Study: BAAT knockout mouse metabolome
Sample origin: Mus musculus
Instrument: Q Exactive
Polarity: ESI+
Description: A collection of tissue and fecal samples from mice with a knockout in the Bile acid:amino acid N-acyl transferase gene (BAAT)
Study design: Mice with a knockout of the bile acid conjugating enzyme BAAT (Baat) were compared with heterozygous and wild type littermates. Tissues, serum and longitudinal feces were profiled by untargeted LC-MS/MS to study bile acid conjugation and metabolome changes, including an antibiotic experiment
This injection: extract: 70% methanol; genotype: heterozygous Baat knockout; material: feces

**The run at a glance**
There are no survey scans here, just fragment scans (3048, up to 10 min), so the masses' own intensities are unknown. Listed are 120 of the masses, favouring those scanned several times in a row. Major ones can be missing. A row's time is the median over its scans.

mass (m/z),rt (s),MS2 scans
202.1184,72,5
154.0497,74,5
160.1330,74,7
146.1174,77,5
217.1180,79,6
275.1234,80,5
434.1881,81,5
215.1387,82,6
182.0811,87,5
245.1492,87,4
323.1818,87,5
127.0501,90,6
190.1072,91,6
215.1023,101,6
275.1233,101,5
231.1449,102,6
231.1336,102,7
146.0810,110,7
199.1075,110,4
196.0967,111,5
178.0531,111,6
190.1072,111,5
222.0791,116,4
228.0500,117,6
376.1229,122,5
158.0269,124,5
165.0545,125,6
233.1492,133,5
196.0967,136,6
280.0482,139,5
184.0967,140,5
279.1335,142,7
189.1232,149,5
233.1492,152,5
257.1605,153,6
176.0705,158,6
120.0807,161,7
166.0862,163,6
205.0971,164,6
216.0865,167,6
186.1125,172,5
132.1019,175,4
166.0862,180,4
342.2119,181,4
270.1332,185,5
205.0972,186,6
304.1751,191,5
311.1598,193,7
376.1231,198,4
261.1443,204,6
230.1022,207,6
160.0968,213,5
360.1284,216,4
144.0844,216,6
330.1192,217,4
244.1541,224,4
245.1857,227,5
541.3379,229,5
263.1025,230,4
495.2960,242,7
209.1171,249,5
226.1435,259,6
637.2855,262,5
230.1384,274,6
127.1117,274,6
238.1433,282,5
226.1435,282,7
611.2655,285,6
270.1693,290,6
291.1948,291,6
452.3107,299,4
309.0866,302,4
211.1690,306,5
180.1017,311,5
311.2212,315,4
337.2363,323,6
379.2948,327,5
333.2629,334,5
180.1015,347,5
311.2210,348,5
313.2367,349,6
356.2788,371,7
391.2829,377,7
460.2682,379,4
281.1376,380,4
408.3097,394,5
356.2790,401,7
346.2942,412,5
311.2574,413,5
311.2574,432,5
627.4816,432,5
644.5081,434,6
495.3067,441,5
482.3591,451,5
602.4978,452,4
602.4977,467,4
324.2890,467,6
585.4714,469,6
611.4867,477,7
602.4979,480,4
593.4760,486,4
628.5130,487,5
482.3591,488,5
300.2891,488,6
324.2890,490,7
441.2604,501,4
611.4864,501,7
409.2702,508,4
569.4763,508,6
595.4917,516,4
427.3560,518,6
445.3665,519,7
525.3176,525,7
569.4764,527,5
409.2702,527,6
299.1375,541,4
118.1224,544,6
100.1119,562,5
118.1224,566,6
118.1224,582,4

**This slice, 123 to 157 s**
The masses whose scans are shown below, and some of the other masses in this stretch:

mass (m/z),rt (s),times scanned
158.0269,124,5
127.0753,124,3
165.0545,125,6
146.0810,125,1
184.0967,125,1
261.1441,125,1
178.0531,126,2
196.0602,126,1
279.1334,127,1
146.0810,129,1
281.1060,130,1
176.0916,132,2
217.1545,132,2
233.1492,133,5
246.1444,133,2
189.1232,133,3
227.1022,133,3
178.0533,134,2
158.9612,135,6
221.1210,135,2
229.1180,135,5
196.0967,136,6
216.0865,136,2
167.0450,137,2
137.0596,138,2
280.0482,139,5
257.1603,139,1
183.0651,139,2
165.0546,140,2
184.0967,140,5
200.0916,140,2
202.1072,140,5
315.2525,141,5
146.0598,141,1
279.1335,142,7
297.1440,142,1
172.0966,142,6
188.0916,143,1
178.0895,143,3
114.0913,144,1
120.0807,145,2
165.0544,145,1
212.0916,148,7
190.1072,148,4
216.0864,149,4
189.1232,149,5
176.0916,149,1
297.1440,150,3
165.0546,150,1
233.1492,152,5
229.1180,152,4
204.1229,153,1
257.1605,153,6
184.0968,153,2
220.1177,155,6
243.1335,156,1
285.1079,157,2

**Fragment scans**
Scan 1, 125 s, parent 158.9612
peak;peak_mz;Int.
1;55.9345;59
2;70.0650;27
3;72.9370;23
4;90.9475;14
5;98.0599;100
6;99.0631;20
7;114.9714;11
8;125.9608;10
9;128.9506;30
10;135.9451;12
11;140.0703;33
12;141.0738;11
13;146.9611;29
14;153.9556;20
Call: Reads as iron adduct ion (FeC3H5NO3+).

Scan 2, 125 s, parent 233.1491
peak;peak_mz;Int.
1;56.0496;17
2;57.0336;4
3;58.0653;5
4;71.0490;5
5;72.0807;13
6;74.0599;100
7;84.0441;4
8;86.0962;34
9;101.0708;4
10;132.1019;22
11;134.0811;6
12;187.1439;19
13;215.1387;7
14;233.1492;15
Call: Ion C10H21N2O4+, likely [M+H]+ of C10H20N2O4; structure open.
Fragment ions:
  m/z 56.0496 C3H6N+
  m/z 58.0653 C3H8N+
  m/z 71.0490 C4H7O+
  m/z 72.0807 C4H10N+
  m/z 74.0599 C3H8NO+
  m/z 86.0962 C5H12N+
  m/z 132.1019 C6H14NO2+
  m/z 134.0811 C5H12NO3+
  m/z 187.1439 C9H19N2O2+
  m/z 215.1387 C10H19N2O3+
  m/z 233.1492 precursor

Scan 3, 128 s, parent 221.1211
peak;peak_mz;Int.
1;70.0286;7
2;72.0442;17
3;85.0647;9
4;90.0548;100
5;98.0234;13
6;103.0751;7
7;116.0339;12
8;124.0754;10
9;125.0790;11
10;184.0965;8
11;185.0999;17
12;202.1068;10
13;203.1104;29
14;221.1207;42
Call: Likely pantothenic acid, CC(C)(CO)C(O)C(=O)NCCC(=O)O (C9H17NO5, [M+H]+). The selected precursor is its M+1 isotope peak.

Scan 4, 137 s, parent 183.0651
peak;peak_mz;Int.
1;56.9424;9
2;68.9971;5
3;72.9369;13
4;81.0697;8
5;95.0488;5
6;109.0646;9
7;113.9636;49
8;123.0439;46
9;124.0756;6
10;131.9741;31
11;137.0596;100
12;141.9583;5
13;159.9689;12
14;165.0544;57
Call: Ion C9H11O4+, likely [M+H]+ of C9H10O4; structure open.
Possible structures for C9H10O4 [M+H]+ (probability):
  3,5-Dihydroxyphenylpropionoic acid, O=C(O)CCc1cc(O)cc(O)c1 (0.49)
  Dictyofuran A, Cc1cc2c(o1)CC(O)C(O)C2=O (0.04)
  none of these (0.47)
Fragment ions:
  m/z 68.9971 C3HO2+
  m/z 81.0697 C6H9+
  m/z 95.0488 C6H7O+
  m/z 109.0646 C7H9O+
  m/z 123.0439 C7H7O2+
  m/z 137.0596 C8H9O2+
  m/z 165.0544 C9H9O3+

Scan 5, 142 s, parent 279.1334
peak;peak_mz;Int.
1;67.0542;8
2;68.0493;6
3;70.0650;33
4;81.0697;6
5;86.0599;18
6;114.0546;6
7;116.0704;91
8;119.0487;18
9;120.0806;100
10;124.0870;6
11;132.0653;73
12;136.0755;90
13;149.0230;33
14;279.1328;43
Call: Level 3: C14H18N2O4 | [M+H]+ | tyrosyl-proline or isomer | NC(Cc1ccc(O)cc1)C(=O)N1CCCC1C(=O)O.
Fragment ions:
  m/z 70.0650 C4H8N+
  m/z 114.0546 C5H8NO2+
  m/z 116.0704 C5H10NO2+
  m/z 119.0487 C8H7O+
  m/z 120.0806 C8H10N+
  m/z 132.0653 C5H10NO3+
  m/z 136.0755 C8H10NO+
  m/z 279.1328 precursor

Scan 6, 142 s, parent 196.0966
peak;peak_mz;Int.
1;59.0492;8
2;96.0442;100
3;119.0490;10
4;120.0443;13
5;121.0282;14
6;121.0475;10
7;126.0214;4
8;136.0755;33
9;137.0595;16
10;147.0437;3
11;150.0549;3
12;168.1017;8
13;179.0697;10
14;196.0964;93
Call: Ion C10H14NO3+, likely [M+H]+ of C10H13NO3; structure open.
Fragment ions:
  m/z 59.0492 C3H7O+
  m/z 96.0442 C5H6NO+
  m/z 119.0490 C8H7O+
  m/z 120.0443 C7H6NO+
  m/z 121.0282 C7H5O2+
  m/z 136.0755 C8H10NO+
  m/z 137.0595 C8H9O2+
  m/z 168.1017 C9H14NO2+
  m/z 179.0697 C10H11O3+
  m/z 196.0964 precursor

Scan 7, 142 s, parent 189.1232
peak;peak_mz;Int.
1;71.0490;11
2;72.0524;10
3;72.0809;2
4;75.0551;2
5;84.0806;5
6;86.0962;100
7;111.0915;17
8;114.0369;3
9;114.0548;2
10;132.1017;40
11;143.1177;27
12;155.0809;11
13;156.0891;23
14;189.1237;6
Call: Ion C8H17N2O3+, likely [M+H]+ of C8H16N2O3; structure open. Class: Carboxylic acids and derivatives.
Possible structures for C8H16N2O3 [M+H]+ (probability):
  Gly-Ile, CCC(C)C(NC(=O)CN)C(=O)O (0.15)
  Gly-Leu, CC(C)CC(NC(=O)CN)C(=O)O (0.12)
  none of these (0.73)
Fragment ions:
  m/z 71.0490 C4H7O+
  m/z 84.0806 C5H10N+
  m/z 86.0962 C5H12N+
  m/z 111.0915 C6H11N2+
  m/z 132.1017 C6H14NO2+
  m/z 143.1177 C7H15N2O+
  m/z 155.0809 C7H11N2O2+
  m/z 189.1237 precursor

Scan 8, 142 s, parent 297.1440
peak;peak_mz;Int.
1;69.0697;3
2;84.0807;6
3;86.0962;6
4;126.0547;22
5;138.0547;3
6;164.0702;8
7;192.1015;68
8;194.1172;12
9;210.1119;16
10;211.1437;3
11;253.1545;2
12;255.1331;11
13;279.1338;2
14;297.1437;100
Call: Ion C14H21N2O5+, likely [M+H]+ of C14H20N2O5; structure open. Class: Carboxylic acids and derivatives.
Possible structures for C14H20N2O5 [M+H]+ (probability):
  CC(=O)NC(CCCCn1cc(O)c(=O)cc1C)C(=O)O (in silico) (0.07)
  CC(=O)NC(CCCCn1ccc(=O)c(O)c1C)C(=O)O (in silico) (0.05)
  CC(=O)NC(CCCCNCC(=O)c1ccco1)C(=O)O (in silico) (0.04)
  none of these (0.84)
Fragment ions:
  m/z 84.0807 C5H10N+
  m/z 86.0962 C5H12N+
  m/z 126.0547 C6H8NO2+
  m/z 138.0547 C7H8NO2+
  m/z 164.0702 C9H10NO2+
  m/z 192.1015 C11H14NO2+
  m/z 194.1172 C11H16NO2+
  m/z 210.1119 C11H16NO3+
  m/z 211.1437 C11H19N2O2+
  m/z 255.1331 C12H19N2O4+
  m/z 297.1437 precursor

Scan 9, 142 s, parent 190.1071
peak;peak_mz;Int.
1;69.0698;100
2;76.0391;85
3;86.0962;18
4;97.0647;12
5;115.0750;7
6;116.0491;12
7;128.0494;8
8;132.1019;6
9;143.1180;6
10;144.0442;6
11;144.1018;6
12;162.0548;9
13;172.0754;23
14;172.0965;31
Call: Composition C8H16NO4+; not identified further.
Fragment ions:
  m/z 69.0698 C5H9+
  m/z 76.0391 C2H6NO2+
  m/z 86.0962 C5H12N+
  m/z 97.0647 C6H9O+
  m/z 115.0750 C6H11O2+
  m/z 132.1019 C6H14NO2+
  m/z 144.1018 C7H14NO2+
  m/z 172.0965 C8H14NO3+

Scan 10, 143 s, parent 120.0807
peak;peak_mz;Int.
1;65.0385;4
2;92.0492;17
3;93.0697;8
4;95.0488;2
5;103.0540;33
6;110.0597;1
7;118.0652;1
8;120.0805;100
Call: Composition C8H10N+; not identified further.
Fragment ions:
  m/z 65.0385 C5H5+
  m/z 92.0492 C6H6N+
  m/z 93.0697 C7H9+
  m/z 103.0540 C8H7+
  m/z 120.0805 precursor

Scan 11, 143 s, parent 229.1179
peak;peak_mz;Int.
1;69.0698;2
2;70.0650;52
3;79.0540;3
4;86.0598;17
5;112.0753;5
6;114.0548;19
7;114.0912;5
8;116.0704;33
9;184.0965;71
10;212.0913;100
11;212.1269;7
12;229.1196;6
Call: Ion C10H17N2O4+, likely [M+H]+ of C10H16N2O4; structure open. Class: Carboxylic acids and derivatives.
Possible structures for C10H16N2O4 [M+H]+ (probability):
  NC(=O)CCCC(=O)N1CCCC1C(=O)O (in silico) (0.21)
  none of these (0.79)
Fragment ions:
  m/z 70.0650 C4H8N+
  m/z 86.0598 C4H8NO+
  m/z 112.0753 C6H10NO+
  m/z 114.0548 C5H8NO2+
  m/z 114.0912 C6H12NO+
  m/z 116.0704 C5H10NO2+
  m/z 184.0965 C9H14NO3+
  m/z 212.0913 C10H14NO4+
  m/z 229.1196 precursor

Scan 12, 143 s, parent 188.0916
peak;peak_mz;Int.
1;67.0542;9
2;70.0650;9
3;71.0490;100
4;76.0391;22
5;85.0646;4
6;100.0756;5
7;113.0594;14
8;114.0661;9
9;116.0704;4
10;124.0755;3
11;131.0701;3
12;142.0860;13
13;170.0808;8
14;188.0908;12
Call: Composition C8H14NO4+; not identified further.
Fragment ions:
  m/z 67.0542 C5H7+
  m/z 70.0650 C4H8N+
  m/z 71.0490 C4H7O+
  m/z 76.0391 C2H6NO2+
  m/z 85.0646 C5H9O+
  m/z 100.0756 C5H10NO+
  m/z 113.0594 C6H9O2+
  m/z 116.0704 C5H10NO2+
  m/z 142.0860 C7H12NO2+
  m/z 170.0808 C8H12NO3+
  m/z 188.0908 precursor

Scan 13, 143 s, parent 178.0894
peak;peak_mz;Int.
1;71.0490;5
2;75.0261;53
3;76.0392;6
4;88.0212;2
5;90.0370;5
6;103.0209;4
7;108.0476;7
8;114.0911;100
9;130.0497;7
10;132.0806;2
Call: Tentative composition C7H16NO2S+.
Fragment ions:
  m/z 71.0490 C4H7O+
  m/z 75.0261 C3H7S+
  m/z 76.0392 C2H6NO2+
  m/z 90.0370 C3H8NS+
  m/z 108.0476 C3H10NOS+
  m/z 114.0911 C6H12NO+

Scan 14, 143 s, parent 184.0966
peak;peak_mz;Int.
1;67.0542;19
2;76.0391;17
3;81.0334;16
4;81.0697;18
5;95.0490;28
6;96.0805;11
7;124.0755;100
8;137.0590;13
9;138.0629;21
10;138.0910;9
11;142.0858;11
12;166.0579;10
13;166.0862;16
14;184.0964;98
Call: Composition C9H14NO3+; not identified further.
Fragment ions:
  m/z 67.0542 C5H7+
  m/z 76.0391 C2H6NO2+
  m/z 81.0334 C5H5O+
  m/z 81.0697 C6H9+
  m/z 95.0490 C6H7O+
  m/z 96.0805 C6H10N+
  m/z 124.0755 C7H10NO+
  m/z 137.0590 C8H9O2+
  m/z 138.0910 C8H12NO+
  m/z 142.0858 C7H12NO2+
  m/z 166.0862 C9H12NO2+
  m/z 184.0964 precursor

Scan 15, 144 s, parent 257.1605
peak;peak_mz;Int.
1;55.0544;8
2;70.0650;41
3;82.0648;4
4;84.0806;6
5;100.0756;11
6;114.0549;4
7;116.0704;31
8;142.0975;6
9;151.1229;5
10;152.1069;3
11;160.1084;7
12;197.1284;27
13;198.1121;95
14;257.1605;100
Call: Ion C11H21N4O3+, likely [M+H]+ of C11H20N4O3; structure open.
Possible structures for C11H20N4O3 [M+H]+ (probability):
  N=C(N)NCCCCC(=O)N1CCCC1C(=O)O (in silico) (0.20)
  none of these (0.80)
Fragment ions:
  m/z 55.0544 C4H7+
  m/z 70.0650 C4H8N+
  m/z 82.0648 C5H8N+
  m/z 84.0806 C5H10N+
  m/z 100.0756 C5H10NO+
  m/z 114.0549 C5H8NO2+
  m/z 116.0704 C5H10NO2+
  m/z 142.0975 C6H12N3O+
  m/z 151.1229 C9H15N2+
  m/z 160.1084 C6H14N3O2+
  m/z 197.1284 C10H17N2O2+
  m/z 198.1121 C10H16NO3+
  m/z 257.1605 precursor

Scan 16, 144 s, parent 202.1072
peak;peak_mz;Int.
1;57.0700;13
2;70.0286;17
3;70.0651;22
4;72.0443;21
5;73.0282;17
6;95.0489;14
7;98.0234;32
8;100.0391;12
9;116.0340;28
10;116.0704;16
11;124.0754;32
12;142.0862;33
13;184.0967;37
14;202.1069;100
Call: Composition C9H16NO4+; not identified further. Class: Organooxygen compounds.
Fragment ions:
  m/z 57.0700 C4H9+
  m/z 70.0286 C3H4NO+
  m/z 70.0651 C4H8N+
  m/z 72.0443 C3H6NO+
  m/z 73.0282 C3H5O2+
  m/z 95.0489 C6H7O+
  m/z 98.0234 C4H4NO2+
  m/z 100.0391 C4H6NO2+
  m/z 116.0340 C4H6NO3+
  m/z 116.0704 C5H10NO2+
  m/z 124.0754 C7H10NO+
  m/z 142.0862 C7H12NO2+
  m/z 184.0967 C9H14NO3+
  m/z 202.1069 precursor

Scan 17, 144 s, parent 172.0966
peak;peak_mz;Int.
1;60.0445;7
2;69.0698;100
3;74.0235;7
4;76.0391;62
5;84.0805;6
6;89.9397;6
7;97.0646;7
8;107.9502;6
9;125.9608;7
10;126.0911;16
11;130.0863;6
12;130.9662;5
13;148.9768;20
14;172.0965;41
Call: Composition C8H14NO3+; not identified further.
Fragment ions:
  m/z 60.0445 C2H6NO+
  m/z 69.0698 C5H9+
  m/z 74.0235 C2H4NO2+
  m/z 76.0391 C2H6NO2+
  m/z 84.0805 C5H10N+
  m/z 97.0646 C6H9O+
  m/z 126.0911 C7H12NO+
  m/z 130.0863 C6H12NO2+
  m/z 172.0965 precursor

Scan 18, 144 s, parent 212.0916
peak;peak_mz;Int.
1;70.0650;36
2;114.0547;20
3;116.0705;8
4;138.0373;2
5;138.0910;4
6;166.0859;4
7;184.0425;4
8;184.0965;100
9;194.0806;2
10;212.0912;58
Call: Composition C10H14NO4+; not identified further. Class: Carboxylic acids and derivatives.
Fragment ions:
  m/z 70.0650 C4H8N+
  m/z 114.0547 C5H8NO2+
  m/z 116.0705 C5H10NO2+
  m/z 184.0965 C9H14NO3+
  m/z 212.0912 precursor

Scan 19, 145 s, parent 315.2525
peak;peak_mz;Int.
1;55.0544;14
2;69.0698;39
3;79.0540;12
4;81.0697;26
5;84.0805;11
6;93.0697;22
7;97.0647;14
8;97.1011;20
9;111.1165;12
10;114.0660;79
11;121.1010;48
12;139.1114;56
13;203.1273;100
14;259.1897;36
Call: Putatively Dibutyl sebacate (C18H34O4, [M+H]+): CCCCOC(=O)CCCCCCCCC(=O)OCCCC.
Fragment ions:
  m/z 55.0544 C4H7+
  m/z 69.0698 C5H9+
  m/z 79.0540 C6H7+
  m/z 81.0697 C6H9+
  m/z 93.0697 C7H9+
  m/z 97.0647 C6H9O+
  m/z 97.1011 C7H13+
  m/z 111.1165 C8H15+
  m/z 139.1114 C9H15O+
  m/z 203.1273 C10H19O4+
  m/z 259.1897 C14H27O4+

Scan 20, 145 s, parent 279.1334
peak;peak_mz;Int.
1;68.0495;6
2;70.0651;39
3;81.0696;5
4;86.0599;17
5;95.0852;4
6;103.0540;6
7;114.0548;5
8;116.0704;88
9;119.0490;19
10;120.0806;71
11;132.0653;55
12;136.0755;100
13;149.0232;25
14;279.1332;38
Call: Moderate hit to tyrosyl-proline, O=C(O)C1CCCN1C(=O)C(N)Cc1ccc(O)cc1; C14H18N2O4 as [M+H]+. The formula is firmer than the structure.
Fragment ions:
  m/z 70.0651 C4H8N+
  m/z 114.0548 C5H8NO2+
  m/z 116.0704 C5H10NO2+
  m/z 119.0490 C8H7O+
  m/z 120.0806 C8H10N+
  m/z 132.0653 C5H10NO3+
  m/z 136.0755 C8H10NO+
  m/z 279.1332 precursor

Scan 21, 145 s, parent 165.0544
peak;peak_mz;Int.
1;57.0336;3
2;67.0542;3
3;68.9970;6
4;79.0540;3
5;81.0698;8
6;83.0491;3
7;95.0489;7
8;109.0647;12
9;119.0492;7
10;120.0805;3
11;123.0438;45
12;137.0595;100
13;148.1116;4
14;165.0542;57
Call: Composition C9H9O3+; not identified further.
Fragment ions:
  m/z 68.9970 C3HO2+
  m/z 81.0698 C6H9+
  m/z 95.0489 C6H7O+
  m/z 109.0647 C7H9O+
  m/z 119.0492 C8H7O+
  m/z 123.0438 C7H7O2+
  m/z 137.0595 C8H9O2+
  m/z 165.0542 precursor

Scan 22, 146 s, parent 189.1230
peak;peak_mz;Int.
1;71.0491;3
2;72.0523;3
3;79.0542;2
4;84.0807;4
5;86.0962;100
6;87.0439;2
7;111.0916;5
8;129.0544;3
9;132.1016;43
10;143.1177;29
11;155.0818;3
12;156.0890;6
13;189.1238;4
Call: Ion C8H17N2O3+, likely [M+H]+ of C8H16N2O3; structure open.
Possible structures for C8H16N2O3 [M+H]+ (probability):
  Gly-Ile, CCC(C)C(NC(=O)CN)C(=O)O (0.15)
  Gly-Leu, CC(C)CC(NC(=O)CN)C(=O)O (0.12)
  none of these (0.73)
Fragment ions:
  m/z 86.0962 C5H12N+
  m/z 111.0916 C6H11N2+
  m/z 132.1016 C6H14NO2+
  m/z 143.1177 C7H15N2O+
  m/z 189.1238 precursor

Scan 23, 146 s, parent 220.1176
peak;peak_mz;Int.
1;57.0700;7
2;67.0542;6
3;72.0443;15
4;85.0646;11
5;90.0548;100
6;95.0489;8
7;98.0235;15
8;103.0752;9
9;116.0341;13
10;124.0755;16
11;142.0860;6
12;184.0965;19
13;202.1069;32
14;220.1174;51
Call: Putatively pantothenic acid (C9H17NO5, [M+H]+): CC(C)(CO)C(O)C(=O)NCCC(=O)O Isomers are not excluded.
Fragment ions:
  m/z 57.0700 C4H9+
  m/z 67.0542 C5H7+
  m/z 72.0443 C3H6NO+
  m/z 85.0646 C5H9O+
  m/z 90.0548 C3H8NO2+
  m/z 95.0489 C6H7O+
  m/z 98.0235 C4H4NO2+
  m/z 103.0752 C5H11O2+
  m/z 116.0341 C4H6NO3+
  m/z 124.0755 C7H10NO+
  m/z 142.0860 C7H12NO2+
  m/z 184.0965 C9H14NO3+
  m/z 202.1069 C9H16NO4+
  m/z 220.1174 precursor

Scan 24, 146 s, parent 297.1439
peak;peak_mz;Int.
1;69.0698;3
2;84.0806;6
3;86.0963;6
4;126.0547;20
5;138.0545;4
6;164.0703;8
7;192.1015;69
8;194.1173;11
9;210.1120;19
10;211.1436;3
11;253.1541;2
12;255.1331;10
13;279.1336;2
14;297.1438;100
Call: Ion C14H21N2O5+, likely [M+H]+ of C14H20N2O5; structure open.
Possible structures for C14H20N2O5 [M+H]+ (probability):
  CC(=O)NC(CCCCn1cc(O)c(=O)cc1C)C(=O)O (in silico) (0.07)
  CC(=O)NC(CCCCn1ccc(=O)c(O)c1C)C(=O)O (in silico) (0.05)
  CC(=O)NC(CCCCNCC(=O)c1ccco1)C(=O)O (in silico) (0.04)
  none of these (0.84)
Fragment ions:
  m/z 69.0698 C5H9+
  m/z 84.0806 C5H10N+
  m/z 86.0963 C5H12N+
  m/z 126.0547 C6H8NO2+
  m/z 138.0545 C7H8NO2+
  m/z 164.0703 C9H10NO2+
  m/z 192.1015 C11H14NO2+
  m/z 194.1173 C11H16NO2+
  m/z 210.1120 C11H16NO3+
  m/z 211.1436 C11H19N2O2+
  m/z 255.1331 C12H19N2O4+
  m/z 297.1438 precursor

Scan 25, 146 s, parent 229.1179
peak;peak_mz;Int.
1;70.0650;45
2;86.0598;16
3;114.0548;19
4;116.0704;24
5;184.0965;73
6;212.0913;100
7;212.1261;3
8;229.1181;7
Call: Ion C10H17N2O4+, likely [M+H]+ of C10H16N2O4; structure open.
Possible structures for C10H16N2O4 [M+H]+ (probability):
  NC(=O)CCCC(=O)N1CCCC1C(=O)O (in silico) (0.21)
  none of these (0.79)
Fragment ions:
  m/z 70.0650 C4H8N+
  m/z 86.0598 C4H8NO+
  m/z 114.0548 C5H8NO2+
  m/z 116.0704 C5H10NO2+
  m/z 184.0965 C9H14NO3+
  m/z 212.0913 C10H14NO4+
  m/z 229.1181 precursor

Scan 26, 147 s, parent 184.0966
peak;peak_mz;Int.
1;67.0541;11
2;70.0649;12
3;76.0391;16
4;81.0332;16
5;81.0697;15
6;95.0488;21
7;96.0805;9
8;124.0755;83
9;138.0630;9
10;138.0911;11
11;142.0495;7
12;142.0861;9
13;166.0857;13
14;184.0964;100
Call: Composition C9H14NO3+; not identified further.
Fragment ions:
  m/z 67.0541 C5H7+
  m/z 70.0649 C4H8N+
  m/z 76.0391 C2H6NO2+
  m/z 81.0332 C5H5O+
  m/z 81.0697 C6H9+
  m/z 95.0488 C6H7O+
  m/z 96.0805 C6H10N+
  m/z 124.0755 C7H10NO+
  m/z 138.0911 C8H12NO+
  m/z 142.0495 C6H8NO3+
  m/z 142.0861 C7H12NO2+
  m/z 166.0857 C9H12NO2+
  m/z 184.0964 precursor

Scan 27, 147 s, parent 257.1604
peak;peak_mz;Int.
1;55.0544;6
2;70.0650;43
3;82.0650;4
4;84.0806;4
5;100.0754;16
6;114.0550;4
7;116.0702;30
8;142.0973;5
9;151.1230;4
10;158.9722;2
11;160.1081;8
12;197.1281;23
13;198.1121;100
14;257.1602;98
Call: Ion C11H21N4O3+, likely [M+H]+ of C11H20N4O3; structure open.
Possible structures for C11H20N4O3 [M+H]+ (probability):
  N=C(N)NCCCCC(=O)N1CCCC1C(=O)O (in silico) (0.20)
  none of these (0.80)
Fragment ions:
  m/z 55.0544 C4H7+
  m/z 70.0650 C4H8N+
  m/z 82.0650 C5H8N+
  m/z 100.0754 C5H10NO+
  m/z 114.0550 C5H8NO2+
  m/z 116.0702 C5H10NO2+
  m/z 142.0973 C6H12N3O+
  m/z 151.1230 C9H15N2+
  m/z 160.1081 C6H14N3O2+
  m/z 197.1281 C10H17N2O2+
  m/z 198.1121 C10H16NO3+
  m/z 257.1602 precursor

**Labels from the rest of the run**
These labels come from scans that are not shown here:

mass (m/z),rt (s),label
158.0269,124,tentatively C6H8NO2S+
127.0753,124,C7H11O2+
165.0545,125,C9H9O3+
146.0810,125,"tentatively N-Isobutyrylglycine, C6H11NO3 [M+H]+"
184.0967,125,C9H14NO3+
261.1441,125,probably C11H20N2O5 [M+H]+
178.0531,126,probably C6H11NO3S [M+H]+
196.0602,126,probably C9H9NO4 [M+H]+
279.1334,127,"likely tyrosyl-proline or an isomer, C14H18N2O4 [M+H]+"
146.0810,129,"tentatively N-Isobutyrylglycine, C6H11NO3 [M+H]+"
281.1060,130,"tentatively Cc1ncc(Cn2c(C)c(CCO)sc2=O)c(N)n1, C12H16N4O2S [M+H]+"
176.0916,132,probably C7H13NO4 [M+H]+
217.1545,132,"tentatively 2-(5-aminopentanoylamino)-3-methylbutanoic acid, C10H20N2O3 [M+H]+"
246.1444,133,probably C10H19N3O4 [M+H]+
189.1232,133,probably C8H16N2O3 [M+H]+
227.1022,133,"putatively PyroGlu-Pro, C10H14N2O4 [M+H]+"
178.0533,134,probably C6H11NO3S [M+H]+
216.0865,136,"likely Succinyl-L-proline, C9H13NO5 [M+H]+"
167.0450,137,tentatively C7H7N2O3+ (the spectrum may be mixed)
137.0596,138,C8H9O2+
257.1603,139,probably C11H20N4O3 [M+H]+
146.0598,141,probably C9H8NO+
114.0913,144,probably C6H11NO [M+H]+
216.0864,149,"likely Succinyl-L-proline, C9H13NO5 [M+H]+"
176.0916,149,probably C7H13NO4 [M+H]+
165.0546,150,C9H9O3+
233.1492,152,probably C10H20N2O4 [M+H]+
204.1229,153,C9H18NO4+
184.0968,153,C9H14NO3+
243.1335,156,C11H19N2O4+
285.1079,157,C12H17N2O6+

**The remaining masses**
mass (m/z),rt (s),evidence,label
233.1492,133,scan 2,probably C10H20N2O4 [M+H]+
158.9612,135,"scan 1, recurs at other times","probably an iron adduct ion (perhaps background, or a peak's tail)"
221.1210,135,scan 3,perhaps an isotope peak of C9H18NO5+
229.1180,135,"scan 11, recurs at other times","probably C10H16N2O4 [M+H]+ (perhaps background, or a peak's tail)"
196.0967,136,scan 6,probably C10H13NO3 [M+H]+
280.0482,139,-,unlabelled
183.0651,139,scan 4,probably C9H10O4 [M+H]+
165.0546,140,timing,probably [M+H-H2O]+ of the molecule that gives 183.0651 (C9H10O4)
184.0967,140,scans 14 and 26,C9H14NO3+
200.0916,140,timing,probably [M+NH4]+ of the molecule that gives 183.0651 (C9H10O4)
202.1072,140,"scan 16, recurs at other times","C9H16NO4+ (perhaps background, or a peak's tail)"
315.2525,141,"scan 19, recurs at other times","putatively Dibutyl sebacate, C18H34O4 [M+H]+, usually a lab contaminant (perhaps background, or a peak's tail)"
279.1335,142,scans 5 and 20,"tentatively tyrosyl-proline or an isomer, C14H18N2O4 [M+H]+"
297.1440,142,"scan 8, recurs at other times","probably C14H20N2O5 [M+H]+ (perhaps background, or a peak's tail)"
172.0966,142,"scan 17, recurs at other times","C8H14NO3+ (perhaps background, or a peak's tail)"
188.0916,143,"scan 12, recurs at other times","C8H14NO4+ (perhaps background, or a peak's tail)"
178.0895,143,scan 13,tentatively C7H16NO2S+
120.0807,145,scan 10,C8H10N+
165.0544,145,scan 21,C9H9O3+
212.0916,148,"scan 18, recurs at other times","C10H14NO4+ (perhaps background, or a peak's tail)"
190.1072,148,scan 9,C8H16NO4+
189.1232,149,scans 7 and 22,probably C8H16N2O3 [M+H]+
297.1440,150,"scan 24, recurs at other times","probably C14H20N2O5 [M+H]+ (perhaps background, or a peak's tail)"
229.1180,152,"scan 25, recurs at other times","probably C10H16N2O4 [M+H]+ (perhaps background, or a peak's tail)"
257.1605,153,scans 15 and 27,probably C11H20N4O3 [M+H]+
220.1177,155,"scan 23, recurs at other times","putatively pantothenic acid, C9H17NO5 [M+H]+ (perhaps background, or a peak's tail)"

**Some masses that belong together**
- At 139 s, 3 masses probably come from one molecule, C9H10O4: 183.0651 [M+H]+, 200.0916 [M+NH4]+ and 165.0546 [M+H-H2O]+.